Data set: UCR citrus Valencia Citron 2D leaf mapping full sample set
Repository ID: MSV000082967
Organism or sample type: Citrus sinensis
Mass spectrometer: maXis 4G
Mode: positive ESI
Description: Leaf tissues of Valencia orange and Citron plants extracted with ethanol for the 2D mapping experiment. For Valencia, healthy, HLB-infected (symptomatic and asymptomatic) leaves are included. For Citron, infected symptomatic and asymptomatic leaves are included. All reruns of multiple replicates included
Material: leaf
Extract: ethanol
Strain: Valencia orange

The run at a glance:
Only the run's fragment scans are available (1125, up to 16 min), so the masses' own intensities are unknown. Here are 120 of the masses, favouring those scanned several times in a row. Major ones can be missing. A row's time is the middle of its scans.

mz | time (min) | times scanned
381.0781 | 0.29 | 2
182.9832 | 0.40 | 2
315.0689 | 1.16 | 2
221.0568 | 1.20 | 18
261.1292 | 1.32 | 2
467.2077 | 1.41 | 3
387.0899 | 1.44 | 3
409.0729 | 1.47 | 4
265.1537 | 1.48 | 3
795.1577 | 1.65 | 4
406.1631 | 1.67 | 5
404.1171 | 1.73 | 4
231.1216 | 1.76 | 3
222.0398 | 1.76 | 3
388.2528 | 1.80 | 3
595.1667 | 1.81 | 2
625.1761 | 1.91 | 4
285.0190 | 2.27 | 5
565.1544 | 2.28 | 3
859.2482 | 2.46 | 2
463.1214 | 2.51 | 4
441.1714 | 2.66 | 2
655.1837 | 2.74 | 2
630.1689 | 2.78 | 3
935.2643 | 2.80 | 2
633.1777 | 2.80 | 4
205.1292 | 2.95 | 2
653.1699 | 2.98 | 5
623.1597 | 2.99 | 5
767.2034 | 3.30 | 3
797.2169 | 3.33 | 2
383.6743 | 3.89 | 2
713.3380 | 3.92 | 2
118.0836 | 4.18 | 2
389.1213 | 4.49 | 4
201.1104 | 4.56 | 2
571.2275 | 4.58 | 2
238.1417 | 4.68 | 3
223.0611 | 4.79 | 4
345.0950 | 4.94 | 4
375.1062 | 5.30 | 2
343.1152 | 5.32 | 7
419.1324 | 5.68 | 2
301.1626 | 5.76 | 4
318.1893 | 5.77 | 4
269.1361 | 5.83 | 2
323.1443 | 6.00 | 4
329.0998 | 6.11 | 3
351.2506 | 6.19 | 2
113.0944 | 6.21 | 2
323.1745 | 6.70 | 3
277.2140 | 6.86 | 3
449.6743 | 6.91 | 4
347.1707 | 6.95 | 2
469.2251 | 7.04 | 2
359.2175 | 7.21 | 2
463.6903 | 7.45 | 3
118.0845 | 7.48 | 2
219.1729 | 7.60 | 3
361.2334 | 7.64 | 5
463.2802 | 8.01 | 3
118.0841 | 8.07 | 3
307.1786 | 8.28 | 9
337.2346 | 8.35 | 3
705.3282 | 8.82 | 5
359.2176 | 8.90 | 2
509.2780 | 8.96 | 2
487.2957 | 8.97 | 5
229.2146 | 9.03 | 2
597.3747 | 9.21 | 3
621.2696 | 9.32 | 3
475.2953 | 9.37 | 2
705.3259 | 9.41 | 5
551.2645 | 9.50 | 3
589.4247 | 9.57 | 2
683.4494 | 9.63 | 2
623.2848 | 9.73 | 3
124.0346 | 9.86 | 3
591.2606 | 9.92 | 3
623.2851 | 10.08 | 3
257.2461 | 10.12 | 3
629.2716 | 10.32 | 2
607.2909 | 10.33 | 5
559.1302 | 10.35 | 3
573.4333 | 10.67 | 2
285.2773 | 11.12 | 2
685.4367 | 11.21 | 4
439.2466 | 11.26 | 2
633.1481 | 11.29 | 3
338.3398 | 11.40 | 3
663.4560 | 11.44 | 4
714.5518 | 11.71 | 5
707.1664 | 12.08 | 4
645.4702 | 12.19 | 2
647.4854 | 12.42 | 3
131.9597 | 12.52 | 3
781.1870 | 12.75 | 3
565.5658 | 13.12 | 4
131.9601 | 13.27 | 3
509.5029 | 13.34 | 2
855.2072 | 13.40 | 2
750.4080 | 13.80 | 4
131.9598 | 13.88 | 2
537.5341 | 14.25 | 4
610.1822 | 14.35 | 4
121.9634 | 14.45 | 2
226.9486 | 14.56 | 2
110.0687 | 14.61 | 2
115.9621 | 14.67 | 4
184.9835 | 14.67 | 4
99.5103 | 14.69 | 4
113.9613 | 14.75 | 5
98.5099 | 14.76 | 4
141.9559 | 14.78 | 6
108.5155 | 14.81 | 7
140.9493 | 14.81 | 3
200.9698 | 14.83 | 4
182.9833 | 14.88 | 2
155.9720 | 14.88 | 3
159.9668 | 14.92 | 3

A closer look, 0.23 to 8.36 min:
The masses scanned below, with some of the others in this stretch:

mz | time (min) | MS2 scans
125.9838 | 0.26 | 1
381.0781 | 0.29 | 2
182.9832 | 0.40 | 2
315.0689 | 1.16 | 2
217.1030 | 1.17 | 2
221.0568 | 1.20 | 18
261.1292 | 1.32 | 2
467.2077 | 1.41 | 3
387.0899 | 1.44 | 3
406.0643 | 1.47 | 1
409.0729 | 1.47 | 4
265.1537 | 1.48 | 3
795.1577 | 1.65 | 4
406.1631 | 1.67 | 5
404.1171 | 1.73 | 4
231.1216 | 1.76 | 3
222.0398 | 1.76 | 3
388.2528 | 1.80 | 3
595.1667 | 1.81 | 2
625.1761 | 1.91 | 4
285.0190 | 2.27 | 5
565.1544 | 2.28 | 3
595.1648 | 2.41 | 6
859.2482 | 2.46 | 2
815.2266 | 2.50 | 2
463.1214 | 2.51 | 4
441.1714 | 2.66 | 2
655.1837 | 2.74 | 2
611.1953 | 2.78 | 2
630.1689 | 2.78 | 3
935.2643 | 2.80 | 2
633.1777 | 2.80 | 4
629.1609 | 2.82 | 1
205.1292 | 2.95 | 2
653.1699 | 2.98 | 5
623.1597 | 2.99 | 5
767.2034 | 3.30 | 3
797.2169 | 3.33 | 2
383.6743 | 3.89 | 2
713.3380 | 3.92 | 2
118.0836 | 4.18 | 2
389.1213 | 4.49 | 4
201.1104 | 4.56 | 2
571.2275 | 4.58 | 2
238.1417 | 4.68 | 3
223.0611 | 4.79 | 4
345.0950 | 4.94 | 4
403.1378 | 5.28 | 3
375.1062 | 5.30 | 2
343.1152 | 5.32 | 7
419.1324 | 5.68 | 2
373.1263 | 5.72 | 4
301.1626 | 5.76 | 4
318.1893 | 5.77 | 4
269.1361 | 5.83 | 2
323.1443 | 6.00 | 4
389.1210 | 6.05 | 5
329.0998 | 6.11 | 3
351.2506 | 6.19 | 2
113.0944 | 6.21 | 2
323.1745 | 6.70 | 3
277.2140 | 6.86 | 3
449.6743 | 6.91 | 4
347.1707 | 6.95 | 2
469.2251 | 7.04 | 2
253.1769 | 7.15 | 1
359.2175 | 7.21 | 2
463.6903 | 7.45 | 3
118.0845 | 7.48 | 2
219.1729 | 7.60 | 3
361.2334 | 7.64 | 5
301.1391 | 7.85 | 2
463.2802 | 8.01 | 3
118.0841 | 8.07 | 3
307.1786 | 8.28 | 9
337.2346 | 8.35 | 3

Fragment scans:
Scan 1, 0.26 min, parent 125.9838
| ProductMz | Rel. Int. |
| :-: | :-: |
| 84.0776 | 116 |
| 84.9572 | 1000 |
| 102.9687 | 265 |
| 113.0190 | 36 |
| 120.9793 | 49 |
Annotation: Probably not a sample metabolite as such: calcium adduct ion, CaC3H4NO2+. (p = 0.89)

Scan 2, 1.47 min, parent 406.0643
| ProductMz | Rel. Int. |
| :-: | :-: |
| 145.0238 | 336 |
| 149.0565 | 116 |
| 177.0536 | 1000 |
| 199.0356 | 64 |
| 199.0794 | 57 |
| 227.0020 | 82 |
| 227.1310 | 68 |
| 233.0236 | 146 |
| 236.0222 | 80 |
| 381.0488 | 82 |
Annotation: Formula candidates: C14H17ClN3O9+, score 0.14. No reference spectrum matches.

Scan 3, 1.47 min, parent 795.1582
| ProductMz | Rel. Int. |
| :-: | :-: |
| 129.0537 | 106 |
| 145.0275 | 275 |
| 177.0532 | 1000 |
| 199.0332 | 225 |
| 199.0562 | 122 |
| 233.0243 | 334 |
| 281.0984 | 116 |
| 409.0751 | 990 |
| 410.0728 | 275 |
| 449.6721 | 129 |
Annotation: The ion is C32H36NaO22+. (p = 0.97). Class: Organooxygen compounds.
Assigned peaks:
- m/z 129.0537 C6H9O3+
- m/z 145.0275 C9H5O2+
- m/z 199.0562 C7H12NaO5+
- m/z 281.0984 C12H18NaO6+

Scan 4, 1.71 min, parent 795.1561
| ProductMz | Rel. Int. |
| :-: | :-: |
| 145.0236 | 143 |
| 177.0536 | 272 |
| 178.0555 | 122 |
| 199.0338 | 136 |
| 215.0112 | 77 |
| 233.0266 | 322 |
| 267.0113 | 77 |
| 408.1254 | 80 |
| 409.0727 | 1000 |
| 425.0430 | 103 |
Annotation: Tentatively O-Feruloylgalactaric acid, COc1cc(C=CC(=O)OC(C(=O)O)C(O)C(O)C(O)C(=O)O)ccc1O (C16H18O11, [2M+Na]+). Another ion of the same compound would help confirm this. (p = 0.60).
Assigned peaks:
- m/z 177.0536 C10H9O3+

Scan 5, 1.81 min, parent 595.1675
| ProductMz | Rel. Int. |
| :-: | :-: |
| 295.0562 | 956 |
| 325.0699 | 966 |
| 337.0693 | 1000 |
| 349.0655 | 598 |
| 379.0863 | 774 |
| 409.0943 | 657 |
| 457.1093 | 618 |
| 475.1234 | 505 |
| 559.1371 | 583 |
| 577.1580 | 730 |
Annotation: The ion is C27H31O15+. (p = 1.00).
Assigned peaks:
- m/z 325.0699 C18H13O6+
- m/z 337.0693 C19H13O6+
- m/z 379.0863 C14H19O12+
- m/z 409.0943 C15H21O13+
- m/z 457.1093 C23H21O10+
- m/z 475.1234 C23H23O11+
- m/z 577.1580 C27H29O14+

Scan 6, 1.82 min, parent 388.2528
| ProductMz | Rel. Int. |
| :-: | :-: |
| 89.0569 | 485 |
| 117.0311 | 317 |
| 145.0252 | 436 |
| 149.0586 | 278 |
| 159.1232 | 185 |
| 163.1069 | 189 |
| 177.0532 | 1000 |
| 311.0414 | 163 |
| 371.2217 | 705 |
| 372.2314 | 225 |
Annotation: The ion is C16H38NO9+. A better scan would help confirm this. Much of the strong signal is not assigned to this ion.

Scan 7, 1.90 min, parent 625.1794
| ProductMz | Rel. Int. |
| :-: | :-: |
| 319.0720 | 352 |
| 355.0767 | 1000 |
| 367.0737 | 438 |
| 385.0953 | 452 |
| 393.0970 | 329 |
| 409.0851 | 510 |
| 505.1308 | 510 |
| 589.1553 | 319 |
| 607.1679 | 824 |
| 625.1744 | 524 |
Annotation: Ion formula probably C28H33O16+. (p = 0.72).
Assigned peaks:
- m/z 367.0737 C9H19O15+
- m/z 385.0953 C13H21O13+
- m/z 505.1308 C24H25O12+
- m/z 589.1553 C28H29O14+
- m/z 607.1679 C28H31O15+
- m/z 625.1744 precursor

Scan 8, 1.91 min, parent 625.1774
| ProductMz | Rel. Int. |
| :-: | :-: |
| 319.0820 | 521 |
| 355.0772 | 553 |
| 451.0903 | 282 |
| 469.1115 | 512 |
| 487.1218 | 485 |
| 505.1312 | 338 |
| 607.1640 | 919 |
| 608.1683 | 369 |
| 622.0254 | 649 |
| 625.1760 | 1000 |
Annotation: The ion is C28H33O16+. (p = 0.99).
Assigned peaks:
- m/z 319.0820 C16H15O7+
- m/z 355.0772 C19H15O7+
- m/z 487.1218 C24H23O11+
- m/z 505.1312 C24H25O12+
- m/z 607.1640 C28H31O15+
- m/z 625.1760 precursor

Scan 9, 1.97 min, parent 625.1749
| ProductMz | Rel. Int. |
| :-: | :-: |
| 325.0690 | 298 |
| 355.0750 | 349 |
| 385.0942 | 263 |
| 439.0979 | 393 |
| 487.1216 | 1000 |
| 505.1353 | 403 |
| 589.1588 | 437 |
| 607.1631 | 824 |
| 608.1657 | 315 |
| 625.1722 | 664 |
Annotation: The ion is C28H33O16+. A better scan would help confirm this. (p = 0.96).
Assigned peaks:
- m/z 325.0690 C18H13O6+
- m/z 385.0942 C13H21O13+
- m/z 487.1216 C24H23O11+
- m/z 505.1353 C24H25O12+
- m/z 607.1631 C28H31O15+
- m/z 625.1722 precursor

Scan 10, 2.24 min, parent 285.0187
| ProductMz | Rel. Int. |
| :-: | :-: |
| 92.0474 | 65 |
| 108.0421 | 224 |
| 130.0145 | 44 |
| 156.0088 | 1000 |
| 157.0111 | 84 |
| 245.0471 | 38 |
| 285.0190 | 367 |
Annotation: C10H9ClN4O2S, seen as [M+H]+; assigned to Sulfachloropyridazine, Nc1ccc(S(=O)(=O)Nc2ccc(Cl)nn2)cc1. (p = 0.90). Class: Benzene and substituted derivatives.
Chance of each structure for C10H9ClN4O2S [M+H]+:
- Sulfachloropyridazine, Nc1ccc(S(=O)(=O)Nc2ccc(Cl)nn2)cc1: 0.90
- Sulfaclozine, Nc1ccc(S(=O)(=O)Nc2cncc(Cl)n2)cc1: 0.04
- something else: 0.06

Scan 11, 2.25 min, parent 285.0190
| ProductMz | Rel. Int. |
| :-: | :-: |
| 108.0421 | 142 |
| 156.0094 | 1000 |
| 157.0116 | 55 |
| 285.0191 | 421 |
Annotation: C10H9ClN4O2S, seen as [M+H]+; assigned to Sulfachloropyridazine, Nc1ccc(S(=O)(=O)Nc2ccc(Cl)nn2)cc1. (p = 0.91). Class: Benzene and substituted derivatives.
Chance of each structure for C10H9ClN4O2S [M+H]+:
- Sulfachloropyridazine, Nc1ccc(S(=O)(=O)Nc2ccc(Cl)nn2)cc1: 0.91
- Sulfaclozine, Nc1ccc(S(=O)(=O)Nc2cncc(Cl)n2)cc1: 0.04
- something else: 0.05

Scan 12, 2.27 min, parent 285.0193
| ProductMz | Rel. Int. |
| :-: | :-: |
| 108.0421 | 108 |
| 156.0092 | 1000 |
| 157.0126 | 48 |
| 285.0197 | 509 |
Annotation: C10H9ClN4O2S, seen as [M+H]+; assigned to Sulfachloropyridazine, Nc1ccc(S(=O)(=O)Nc2ccc(Cl)nn2)cc1. (p = 0.91). Class: Benzene and substituted derivatives.
Chance of each structure for C10H9ClN4O2S [M+H]+:
- Sulfachloropyridazine, Nc1ccc(S(=O)(=O)Nc2ccc(Cl)nn2)cc1: 0.91
- Sulfaclozine, Nc1ccc(S(=O)(=O)Nc2cncc(Cl)n2)cc1: 0.04
- something else: 0.05

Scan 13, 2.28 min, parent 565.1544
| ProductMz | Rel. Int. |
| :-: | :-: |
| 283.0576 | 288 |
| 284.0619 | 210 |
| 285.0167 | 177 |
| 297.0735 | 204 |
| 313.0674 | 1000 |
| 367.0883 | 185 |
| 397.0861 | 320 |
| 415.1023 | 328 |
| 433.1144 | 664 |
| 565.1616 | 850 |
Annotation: [M+H]+ of C26H28O14; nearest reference O=c1c(-c2ccc(O)cc2)coc2c(C3OC(CO)C(O)C(OC4OCC(O)C(O)C4O)C3O)c(O)cc(O)c12, or a close isomer.
Assigned peaks:
- m/z 283.0576 C16H11O5+
- m/z 297.0735 C17H13O5+
- m/z 313.0674 C17H13O6+
- m/z 415.1023 C21H19O9+
- m/z 433.1144 C21H21O10+

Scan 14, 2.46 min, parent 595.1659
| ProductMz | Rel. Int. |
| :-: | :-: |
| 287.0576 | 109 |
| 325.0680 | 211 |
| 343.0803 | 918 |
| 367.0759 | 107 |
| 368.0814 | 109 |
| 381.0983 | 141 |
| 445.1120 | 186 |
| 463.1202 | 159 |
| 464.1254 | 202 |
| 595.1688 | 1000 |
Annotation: The ion is C27H31O15+. (p = 0.99).
Assigned peaks:
- m/z 287.0576 C8H15O11+
- m/z 325.0680 C18H13O6+
- m/z 343.0803 C18H15O7+
- m/z 381.0983 C21H17O7+
- m/z 445.1120 C22H21O10+
- m/z 463.1202 C22H23O11+
- m/z 595.1688 precursor

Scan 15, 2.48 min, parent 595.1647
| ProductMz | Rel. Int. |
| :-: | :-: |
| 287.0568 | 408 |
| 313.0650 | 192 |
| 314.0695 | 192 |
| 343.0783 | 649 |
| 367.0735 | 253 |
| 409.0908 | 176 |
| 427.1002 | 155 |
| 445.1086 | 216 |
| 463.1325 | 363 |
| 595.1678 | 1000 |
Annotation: The ion is C27H31O15+. (p = 0.98).
Assigned peaks:
- m/z 343.0783 C18H15O7+
- m/z 367.0735 C9H19O15+
- m/z 427.1002 C22H19O9+
- m/z 445.1086 C22H21O10+
- m/z 595.1678 precursor

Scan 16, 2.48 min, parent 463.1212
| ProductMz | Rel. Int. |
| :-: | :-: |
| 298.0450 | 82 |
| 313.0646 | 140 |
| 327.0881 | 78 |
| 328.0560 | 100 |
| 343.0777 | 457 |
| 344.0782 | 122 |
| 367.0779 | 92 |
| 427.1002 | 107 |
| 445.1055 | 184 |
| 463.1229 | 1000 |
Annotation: The ion is C22H23O11+. (p = 1.00).
Assigned peaks:
- m/z 327.0881 C18H15O6+
- m/z 343.0777 C18H15O7+
- m/z 367.0779 C20H15O7+
- m/z 427.1002 C22H19O9+
- m/z 463.1229 precursor

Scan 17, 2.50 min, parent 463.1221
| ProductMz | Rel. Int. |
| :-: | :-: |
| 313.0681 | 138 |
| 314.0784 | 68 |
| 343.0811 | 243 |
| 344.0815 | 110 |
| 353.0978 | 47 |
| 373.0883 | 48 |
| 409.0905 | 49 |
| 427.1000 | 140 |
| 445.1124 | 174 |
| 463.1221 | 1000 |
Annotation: The ion is C22H23O11+. (p = 1.00).
Assigned peaks:
- m/z 313.0681 C17H13O6+
- m/z 343.0811 C18H15O7+
- m/z 373.0883 C19H17O8+
- m/z 409.0905 C22H17O8+
- m/z 427.1000 C22H19O9+
- m/z 445.1124 C22H21O10+
- m/z 463.1221 precursor

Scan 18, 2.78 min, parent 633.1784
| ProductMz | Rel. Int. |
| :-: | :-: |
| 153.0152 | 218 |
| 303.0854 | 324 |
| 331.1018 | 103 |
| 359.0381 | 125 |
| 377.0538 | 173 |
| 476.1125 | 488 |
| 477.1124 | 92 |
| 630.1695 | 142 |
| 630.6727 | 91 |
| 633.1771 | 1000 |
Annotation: [M+Na]+ of C28H34O15: Hesperidin, COc1ccc(C2CC(=O)c3c(O)cc(OC4OC(COC5OC(C)C(O)C(O)C5O)C(O)C(O)C4O)cc3O2)cc1O, or an isomer much like it. (p = 0.95).
Chance of each structure for C28H34O15 [M+Na]+:
- Hesperidin, COc1ccc(C2CC(=O)c3c(O)cc(OC4OC(COC5OC(C)C(O)C(O)C5O)C(O)C(O)C4O)cc3O2)cc1O: 0.37
- Clematin, COc1cc(C2CC(=O)c3c(O)cc(OC4OC(COC5OC(C)C(O)C(O)C5O)C(O)C(O)C4O)cc3O2)ccc1O: 0.11
- Neohesperidin, COc1ccc(C2CC(=O)c3c(O)cc(OC4OC(CO)C(O)C(O)C4OC4OC(C)C(O)C(O)C4O)cc3O2)cc1O: 0.07
- COc1cc(C2CC(=O)c3c(O)cc(OC4OC(CO)C(O)C(O)C4OC4OC(C)C(O)C(O)C4O)cc3O2)ccc1O: 0.05
- COc1ccc(C2CC(=O)c3c(O)cc(OC4OC(C(O)C5OC(C)C(O)C(O)C5O)C(O)C(O)C4O)cc3O2)cc1O: 0.03
- something else: 0.37
Assigned peaks:
- m/z 153.0152 C5H6NaO4+
- m/z 633.1771 precursor

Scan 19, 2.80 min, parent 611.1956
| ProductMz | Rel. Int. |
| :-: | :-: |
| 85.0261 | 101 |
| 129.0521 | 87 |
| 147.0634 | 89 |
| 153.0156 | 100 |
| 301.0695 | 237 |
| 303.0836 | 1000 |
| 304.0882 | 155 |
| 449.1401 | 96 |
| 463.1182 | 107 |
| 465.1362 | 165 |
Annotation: Elutes with scan 18, and the two masses fit one molecule, C28H34O15, as [M+Na]+ there and [M+H]+ here. Level 3: C28H34O15 | [M+H]+ | Hesperidin or isomer | COc1ccc(C2CC(=O)c3c(O)cc(OC4OC(COC5OC(C)C(O)C(O)C5O)C(O)C(O)C4O)cc3O2)cc1O Could also be Neohesperidin (COc1ccc(C2CC(=O)c3c(O)cc(OC4OC(CO)C(O)C(O)C4OC4OC(C)C(O)C(O)C4O)cc3O2)cc1O).
Assigned peaks:
- m/z 147.0634 C6H11O4+
- m/z 301.0695 C16H13O6+
- m/z 303.0836 C16H15O6+
- m/z 449.1401 C22H25O10+
- m/z 465.1362 C22H25O11+

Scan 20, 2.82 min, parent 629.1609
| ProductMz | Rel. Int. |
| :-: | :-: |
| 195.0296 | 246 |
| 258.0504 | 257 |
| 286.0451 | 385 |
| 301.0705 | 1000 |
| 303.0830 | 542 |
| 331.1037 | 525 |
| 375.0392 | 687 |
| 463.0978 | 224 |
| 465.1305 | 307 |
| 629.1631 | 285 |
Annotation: Formula candidates: C29H29N2O14+, score 0.08. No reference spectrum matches.

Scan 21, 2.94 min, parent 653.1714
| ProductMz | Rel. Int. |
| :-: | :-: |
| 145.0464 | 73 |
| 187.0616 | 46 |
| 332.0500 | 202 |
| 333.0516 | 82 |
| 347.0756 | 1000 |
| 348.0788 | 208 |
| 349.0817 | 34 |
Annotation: The ion is C29H33O17+. (p = 1.00).
Assigned peaks:
- m/z 347.0756 C17H15O8+

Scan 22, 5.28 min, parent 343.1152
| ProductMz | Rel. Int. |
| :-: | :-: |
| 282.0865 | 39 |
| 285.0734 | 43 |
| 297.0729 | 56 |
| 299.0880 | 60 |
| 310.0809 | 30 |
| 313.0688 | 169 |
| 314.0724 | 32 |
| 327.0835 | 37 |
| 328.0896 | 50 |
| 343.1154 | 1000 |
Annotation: Putatively Scutellarein tetramethyl ether (C19H18O6, [M+H]+): COc1ccc(-c2cc(=O)c3c(OC)c(OC)c(OC)cc3o2)cc1.
Assigned peaks:
- m/z 285.0734 C16H13O5+
- m/z 297.0729 C17H13O5+
- m/z 299.0880 C17H15O5+
- m/z 313.0688 C17H13O6+
- m/z 327.0835 C18H15O6+
- m/z 343.1154 precursor

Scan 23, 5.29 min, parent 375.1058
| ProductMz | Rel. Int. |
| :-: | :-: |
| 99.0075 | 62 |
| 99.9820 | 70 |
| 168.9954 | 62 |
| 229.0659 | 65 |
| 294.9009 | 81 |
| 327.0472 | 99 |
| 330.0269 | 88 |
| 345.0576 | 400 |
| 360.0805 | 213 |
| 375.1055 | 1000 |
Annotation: The ion is C19H19O8+. May be an in-source fragment. (p = 0.99).
Assigned peaks:
- m/z 99.0075 C4H3O3+
- m/z 229.0659 C17H9O+
- m/z 327.0472 C17H11O7+
- m/z 345.0576 C17H13O8+
- m/z 375.1055 precursor

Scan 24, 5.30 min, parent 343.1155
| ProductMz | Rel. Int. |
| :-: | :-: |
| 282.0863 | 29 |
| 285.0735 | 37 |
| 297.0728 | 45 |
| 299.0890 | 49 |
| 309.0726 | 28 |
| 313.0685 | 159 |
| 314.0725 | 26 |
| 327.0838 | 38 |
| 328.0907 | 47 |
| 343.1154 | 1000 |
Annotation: C19H18O6, seen as [M+H]+. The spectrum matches Scutellarein tetramethyl ether, COc1ccc(-c2cc(=O)c3c(OC)c(OC)c(OC)cc3o2)cc1 (MSI level 2).
Assigned peaks:
- m/z 285.0735 C16H13O5+
- m/z 297.0728 C17H13O5+
- m/z 299.0890 C17H15O5+
- m/z 309.0726 C18H13O5+
- m/z 313.0685 C17H13O6+
- m/z 327.0838 C18H15O6+
- m/z 343.1154 precursor

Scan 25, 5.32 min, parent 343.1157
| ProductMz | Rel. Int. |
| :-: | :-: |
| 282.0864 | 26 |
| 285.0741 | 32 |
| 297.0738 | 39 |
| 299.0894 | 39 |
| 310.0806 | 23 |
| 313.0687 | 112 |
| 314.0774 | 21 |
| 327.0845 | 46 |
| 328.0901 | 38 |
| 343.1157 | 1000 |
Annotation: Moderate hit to Scutellarein tetramethyl ether, c1cc(-c2cc(=O)c3c(OC)c(OC)c(OC)cc3o2)ccc1OC; C19H18O6 as [M+H]+. The formula is firmer than the structure. Could also be 7,3',4',5'-tetramethoxyflavone (COc1ccc2c(=O)cc(-c3cc(OC)c(OC)c(OC)c3)oc2c1).
Assigned peaks:
- m/z 285.0741 C16H13O5+
- m/z 297.0738 C17H13O5+
- m/z 299.0894 C17H15O5+
- m/z 313.0687 C17H13O6+
- m/z 327.0845 C18H15O6+
- m/z 343.1157 precursor

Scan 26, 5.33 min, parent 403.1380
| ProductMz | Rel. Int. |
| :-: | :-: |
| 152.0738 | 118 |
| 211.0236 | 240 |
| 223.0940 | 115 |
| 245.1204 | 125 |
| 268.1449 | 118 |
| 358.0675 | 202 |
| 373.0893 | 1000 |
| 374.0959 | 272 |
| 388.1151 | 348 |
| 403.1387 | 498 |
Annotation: C21H23O8+; most likely C21H22O8 as [M+H]+. No structure assigned. (p = 0.93).
Chance of each structure for C21H22O8 [M+H]+:
- Nobiletin, COc1ccc(-c2cc(=O)c3c(OC)c(OC)c(OC)c(OC)c3o2)cc1OC: 0.10
- COc1ccc(OC)c(-c2cc(=O)c3c(OC)c(OC)c(OC)c(OC)c3o2)c1: 0.07
- something else: 0.83
Assigned peaks:
- m/z 211.0236 C9H7O6+
- m/z 223.0940 C12H15O4+
- m/z 373.0893 C19H17O8+
- m/z 403.1387 precursor

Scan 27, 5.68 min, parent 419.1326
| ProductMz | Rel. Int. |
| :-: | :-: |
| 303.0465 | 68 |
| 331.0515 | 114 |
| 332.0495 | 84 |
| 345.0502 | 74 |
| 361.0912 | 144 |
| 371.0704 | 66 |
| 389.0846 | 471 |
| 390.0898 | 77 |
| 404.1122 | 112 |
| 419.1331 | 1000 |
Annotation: C21H23O9+; most likely C21H22O9 as [M+H]+. No structure assigned. (p = 0.94). Class: Flavonoids.
Assigned peaks:
- m/z 303.0465 C15H11O7+
- m/z 361.0912 C18H17O8+
- m/z 389.0846 C19H17O9+
- m/z 419.1331 precursor

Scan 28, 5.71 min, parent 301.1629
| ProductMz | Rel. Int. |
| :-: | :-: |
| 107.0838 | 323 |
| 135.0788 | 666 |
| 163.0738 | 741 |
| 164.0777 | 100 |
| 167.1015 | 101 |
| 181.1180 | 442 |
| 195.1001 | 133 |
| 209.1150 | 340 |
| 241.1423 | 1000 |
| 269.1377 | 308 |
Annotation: C15H25O6+; most likely C15H24O6 as [M+H]+. No structure assigned. (p = 0.97).
Assigned peaks:
- m/z 135.0788 C9H11O+
- m/z 163.0738 C10H11O2+
- m/z 195.1001 C11H15O3+
- m/z 209.1150 C12H17O3+
- m/z 241.1423 C13H21O4+
- m/z 269.1377 C14H21O5+

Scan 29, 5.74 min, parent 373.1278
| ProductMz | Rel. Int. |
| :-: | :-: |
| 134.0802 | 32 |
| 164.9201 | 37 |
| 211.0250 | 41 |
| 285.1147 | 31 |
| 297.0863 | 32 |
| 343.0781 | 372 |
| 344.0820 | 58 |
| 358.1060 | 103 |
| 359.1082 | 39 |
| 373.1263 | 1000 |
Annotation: C20H21O7+; most likely C20H20O7 as [M+H]+. No structure assigned. (p = 0.98). Class: Flavonoids.
Chance of each structure for C20H20O7 [M+H]+:
- Tangeritin, COc1ccc(-c2cc(=O)c3c(OC)c(OC)c(OC)c(OC)c3o2)cc1: 0.26
- Auranetin, COc1ccc(-c2oc3c(OC)c(OC)c(OC)cc3c(=O)c2OC)cc1: 0.03
- something else: 0.71
Assigned peaks:
- m/z 343.0781 C18H15O7+
- m/z 373.1263 precursor

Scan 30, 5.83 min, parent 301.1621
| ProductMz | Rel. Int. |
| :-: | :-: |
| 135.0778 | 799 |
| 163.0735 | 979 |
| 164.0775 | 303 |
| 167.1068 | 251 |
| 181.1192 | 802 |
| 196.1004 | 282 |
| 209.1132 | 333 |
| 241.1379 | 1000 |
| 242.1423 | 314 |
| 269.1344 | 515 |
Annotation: The ion is C15H25O6+. A better scan would help confirm this. Much of the strong signal is not assigned to this ion.

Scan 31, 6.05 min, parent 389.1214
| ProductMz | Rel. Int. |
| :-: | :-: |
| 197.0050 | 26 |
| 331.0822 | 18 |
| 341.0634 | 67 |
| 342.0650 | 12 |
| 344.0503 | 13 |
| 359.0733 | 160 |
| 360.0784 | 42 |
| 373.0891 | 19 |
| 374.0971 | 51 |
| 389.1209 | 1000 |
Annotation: Level 2: 5-Demethylnobiletin | C20H20O8 | [M+H]+ | Oc1c(OC)c(OC)c(OC)c2oc(-c3ccc(OC)c(OC)c3)cc(=O)c12.
Assigned peaks:
- m/z 331.0822 C17H15O7+
- m/z 341.0634 C18H13O7+
- m/z 359.0733 C18H15O8+
- m/z 373.0891 C19H17O8+
- m/z 389.1209 precursor

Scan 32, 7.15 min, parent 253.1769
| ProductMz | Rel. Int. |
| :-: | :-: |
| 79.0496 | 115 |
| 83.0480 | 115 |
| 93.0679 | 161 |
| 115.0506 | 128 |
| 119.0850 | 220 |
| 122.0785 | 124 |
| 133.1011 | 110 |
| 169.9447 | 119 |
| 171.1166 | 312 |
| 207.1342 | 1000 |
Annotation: Mass differences fit C2H6O to 207.1342. Formula: undetermined. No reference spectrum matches.

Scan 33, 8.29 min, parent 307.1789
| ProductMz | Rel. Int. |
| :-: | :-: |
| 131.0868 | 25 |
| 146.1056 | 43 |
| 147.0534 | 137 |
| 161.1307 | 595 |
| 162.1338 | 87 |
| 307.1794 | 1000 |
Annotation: [M+H]+ of Fenazaquin (C20H22N2O); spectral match. CC(C)(C)c1ccc(CCOc2ncnc3ccccc23)cc1.
Assigned peaks:
- m/z 161.1307 C12H17+ from *CCc1ccc(C(C)(C)C)cc1
- m/z 307.1794 precursor

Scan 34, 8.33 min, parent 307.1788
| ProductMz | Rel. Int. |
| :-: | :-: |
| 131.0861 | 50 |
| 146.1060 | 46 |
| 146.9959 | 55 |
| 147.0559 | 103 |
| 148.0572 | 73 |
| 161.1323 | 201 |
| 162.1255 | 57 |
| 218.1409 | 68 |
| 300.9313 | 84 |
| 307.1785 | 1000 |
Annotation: The ion is C20H23N2O+. (p = 0.97). Class: Diazanaphthalenes.
Assigned peaks:
- m/z 131.0861 C10H11+
- m/z 147.0559 C8H7N2O+
- m/z 161.1323 C12H17+
- m/z 307.1785 precursor

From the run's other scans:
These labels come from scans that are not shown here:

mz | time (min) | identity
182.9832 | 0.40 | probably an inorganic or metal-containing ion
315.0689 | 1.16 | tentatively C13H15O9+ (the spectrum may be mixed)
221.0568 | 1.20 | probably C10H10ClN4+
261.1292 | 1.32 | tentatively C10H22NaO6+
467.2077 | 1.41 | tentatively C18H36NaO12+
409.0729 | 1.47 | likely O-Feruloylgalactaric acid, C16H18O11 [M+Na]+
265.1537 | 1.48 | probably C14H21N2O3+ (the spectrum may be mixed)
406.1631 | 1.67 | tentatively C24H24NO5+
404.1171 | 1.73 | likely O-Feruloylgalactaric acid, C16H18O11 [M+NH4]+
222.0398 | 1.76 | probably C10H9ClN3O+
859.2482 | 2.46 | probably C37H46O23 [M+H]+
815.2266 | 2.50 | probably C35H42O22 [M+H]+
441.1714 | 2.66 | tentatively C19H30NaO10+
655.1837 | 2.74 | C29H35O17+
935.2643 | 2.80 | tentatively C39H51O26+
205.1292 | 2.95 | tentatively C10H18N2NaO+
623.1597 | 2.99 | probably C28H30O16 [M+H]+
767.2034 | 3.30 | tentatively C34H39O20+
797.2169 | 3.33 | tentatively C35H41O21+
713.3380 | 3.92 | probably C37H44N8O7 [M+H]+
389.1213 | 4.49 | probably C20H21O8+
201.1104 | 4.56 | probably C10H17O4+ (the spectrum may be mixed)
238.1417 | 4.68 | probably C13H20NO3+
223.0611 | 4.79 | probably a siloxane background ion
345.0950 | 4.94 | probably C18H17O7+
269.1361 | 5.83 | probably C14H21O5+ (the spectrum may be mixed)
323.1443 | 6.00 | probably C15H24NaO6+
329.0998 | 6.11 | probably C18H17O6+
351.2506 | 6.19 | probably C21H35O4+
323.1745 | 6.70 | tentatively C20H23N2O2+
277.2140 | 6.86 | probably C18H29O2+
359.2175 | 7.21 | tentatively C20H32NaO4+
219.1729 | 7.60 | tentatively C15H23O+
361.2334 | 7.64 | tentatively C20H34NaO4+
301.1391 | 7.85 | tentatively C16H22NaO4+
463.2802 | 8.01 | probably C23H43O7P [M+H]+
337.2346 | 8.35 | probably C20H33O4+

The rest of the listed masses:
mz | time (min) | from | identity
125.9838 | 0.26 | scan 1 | probably a calcium adduct ion
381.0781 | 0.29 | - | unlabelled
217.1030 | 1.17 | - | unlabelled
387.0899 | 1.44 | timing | probably [M+H]+ of the molecule that gives 409.0729 (likely O-Feruloylgalactaric acid)
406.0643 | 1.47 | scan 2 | unlabelled
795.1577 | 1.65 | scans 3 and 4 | tentatively O-Feruloylgalactaric acid, C16H18O11 [2M+Na]+
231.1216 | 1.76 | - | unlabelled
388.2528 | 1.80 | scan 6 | probably C16H38NO9+ (the spectrum may be mixed)
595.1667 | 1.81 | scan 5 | C27H31O15+
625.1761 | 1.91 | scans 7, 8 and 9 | tentatively C28H33O16+
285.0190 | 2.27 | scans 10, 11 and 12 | Sulfachloropyridazine, C10H9ClN4O2S [M+H]+, often an added standard
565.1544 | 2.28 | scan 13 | tentatively O=c1c(-c2ccc(O)cc2)coc2c(C3OC(CO)C(O)C(OC4OCC(O)C(O)C4O)C3O)c(O)cc(O)c12 or an isomer, C26H28O14 [M+H]+
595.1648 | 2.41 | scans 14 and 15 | C27H31O15+
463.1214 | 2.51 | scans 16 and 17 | C22H23O11+
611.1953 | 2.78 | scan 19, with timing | probably [M+H]+ of the molecule that gives 633.1777 (Hesperidin or an isomer)
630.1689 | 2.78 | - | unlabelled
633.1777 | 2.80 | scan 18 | Hesperidin or an isomer, C28H34O15 [M+Na]+
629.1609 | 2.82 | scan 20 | unlabelled
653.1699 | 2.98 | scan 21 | C29H33O17+
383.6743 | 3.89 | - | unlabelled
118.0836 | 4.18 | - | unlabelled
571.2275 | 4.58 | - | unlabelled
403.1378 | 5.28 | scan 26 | probably C21H22O8 [M+H]+
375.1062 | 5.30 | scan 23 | C19H19O8+
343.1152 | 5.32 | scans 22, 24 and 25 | putatively Scutellarein tetramethyl ether, C19H18O6 [M+H]+
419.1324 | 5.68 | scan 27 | probably C21H22O9 [M+H]+
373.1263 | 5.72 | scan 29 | probably C20H20O7 [M+H]+
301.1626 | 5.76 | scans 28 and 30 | probably C15H24O6 [M+H]+
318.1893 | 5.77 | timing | probably [M+NH4]+ of the molecule that gives 301.1626 (C15H24O6)
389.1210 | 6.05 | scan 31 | putatively 5-Demethylnobiletin, C20H20O8 [M+H]+
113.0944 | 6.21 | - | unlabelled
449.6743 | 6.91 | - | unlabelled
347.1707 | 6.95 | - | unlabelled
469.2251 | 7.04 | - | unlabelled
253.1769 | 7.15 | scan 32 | unlabelled
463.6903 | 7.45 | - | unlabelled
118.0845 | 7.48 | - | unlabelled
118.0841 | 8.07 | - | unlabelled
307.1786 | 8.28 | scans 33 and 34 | putatively Fenazaquin, C20H22N2O [M+H]+

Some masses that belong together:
- At 1.47 min, 2 masses probably come from one molecule, likely O-Feruloylgalactaric acid (C16H18O11): 409.0729 [M+Na]+ and 387.0899 [M+H]+.
- At 2.80 min, 2 masses probably come from one molecule, Hesperidin or an isomer (C28H34O15): 633.1777 [M+Na]+ and 611.1953 [M+H]+.
- At 5.76 min, 2 masses probably come from one molecule, C15H24O6: 301.1626 [M+H]+ and 318.1893 [M+NH4]+.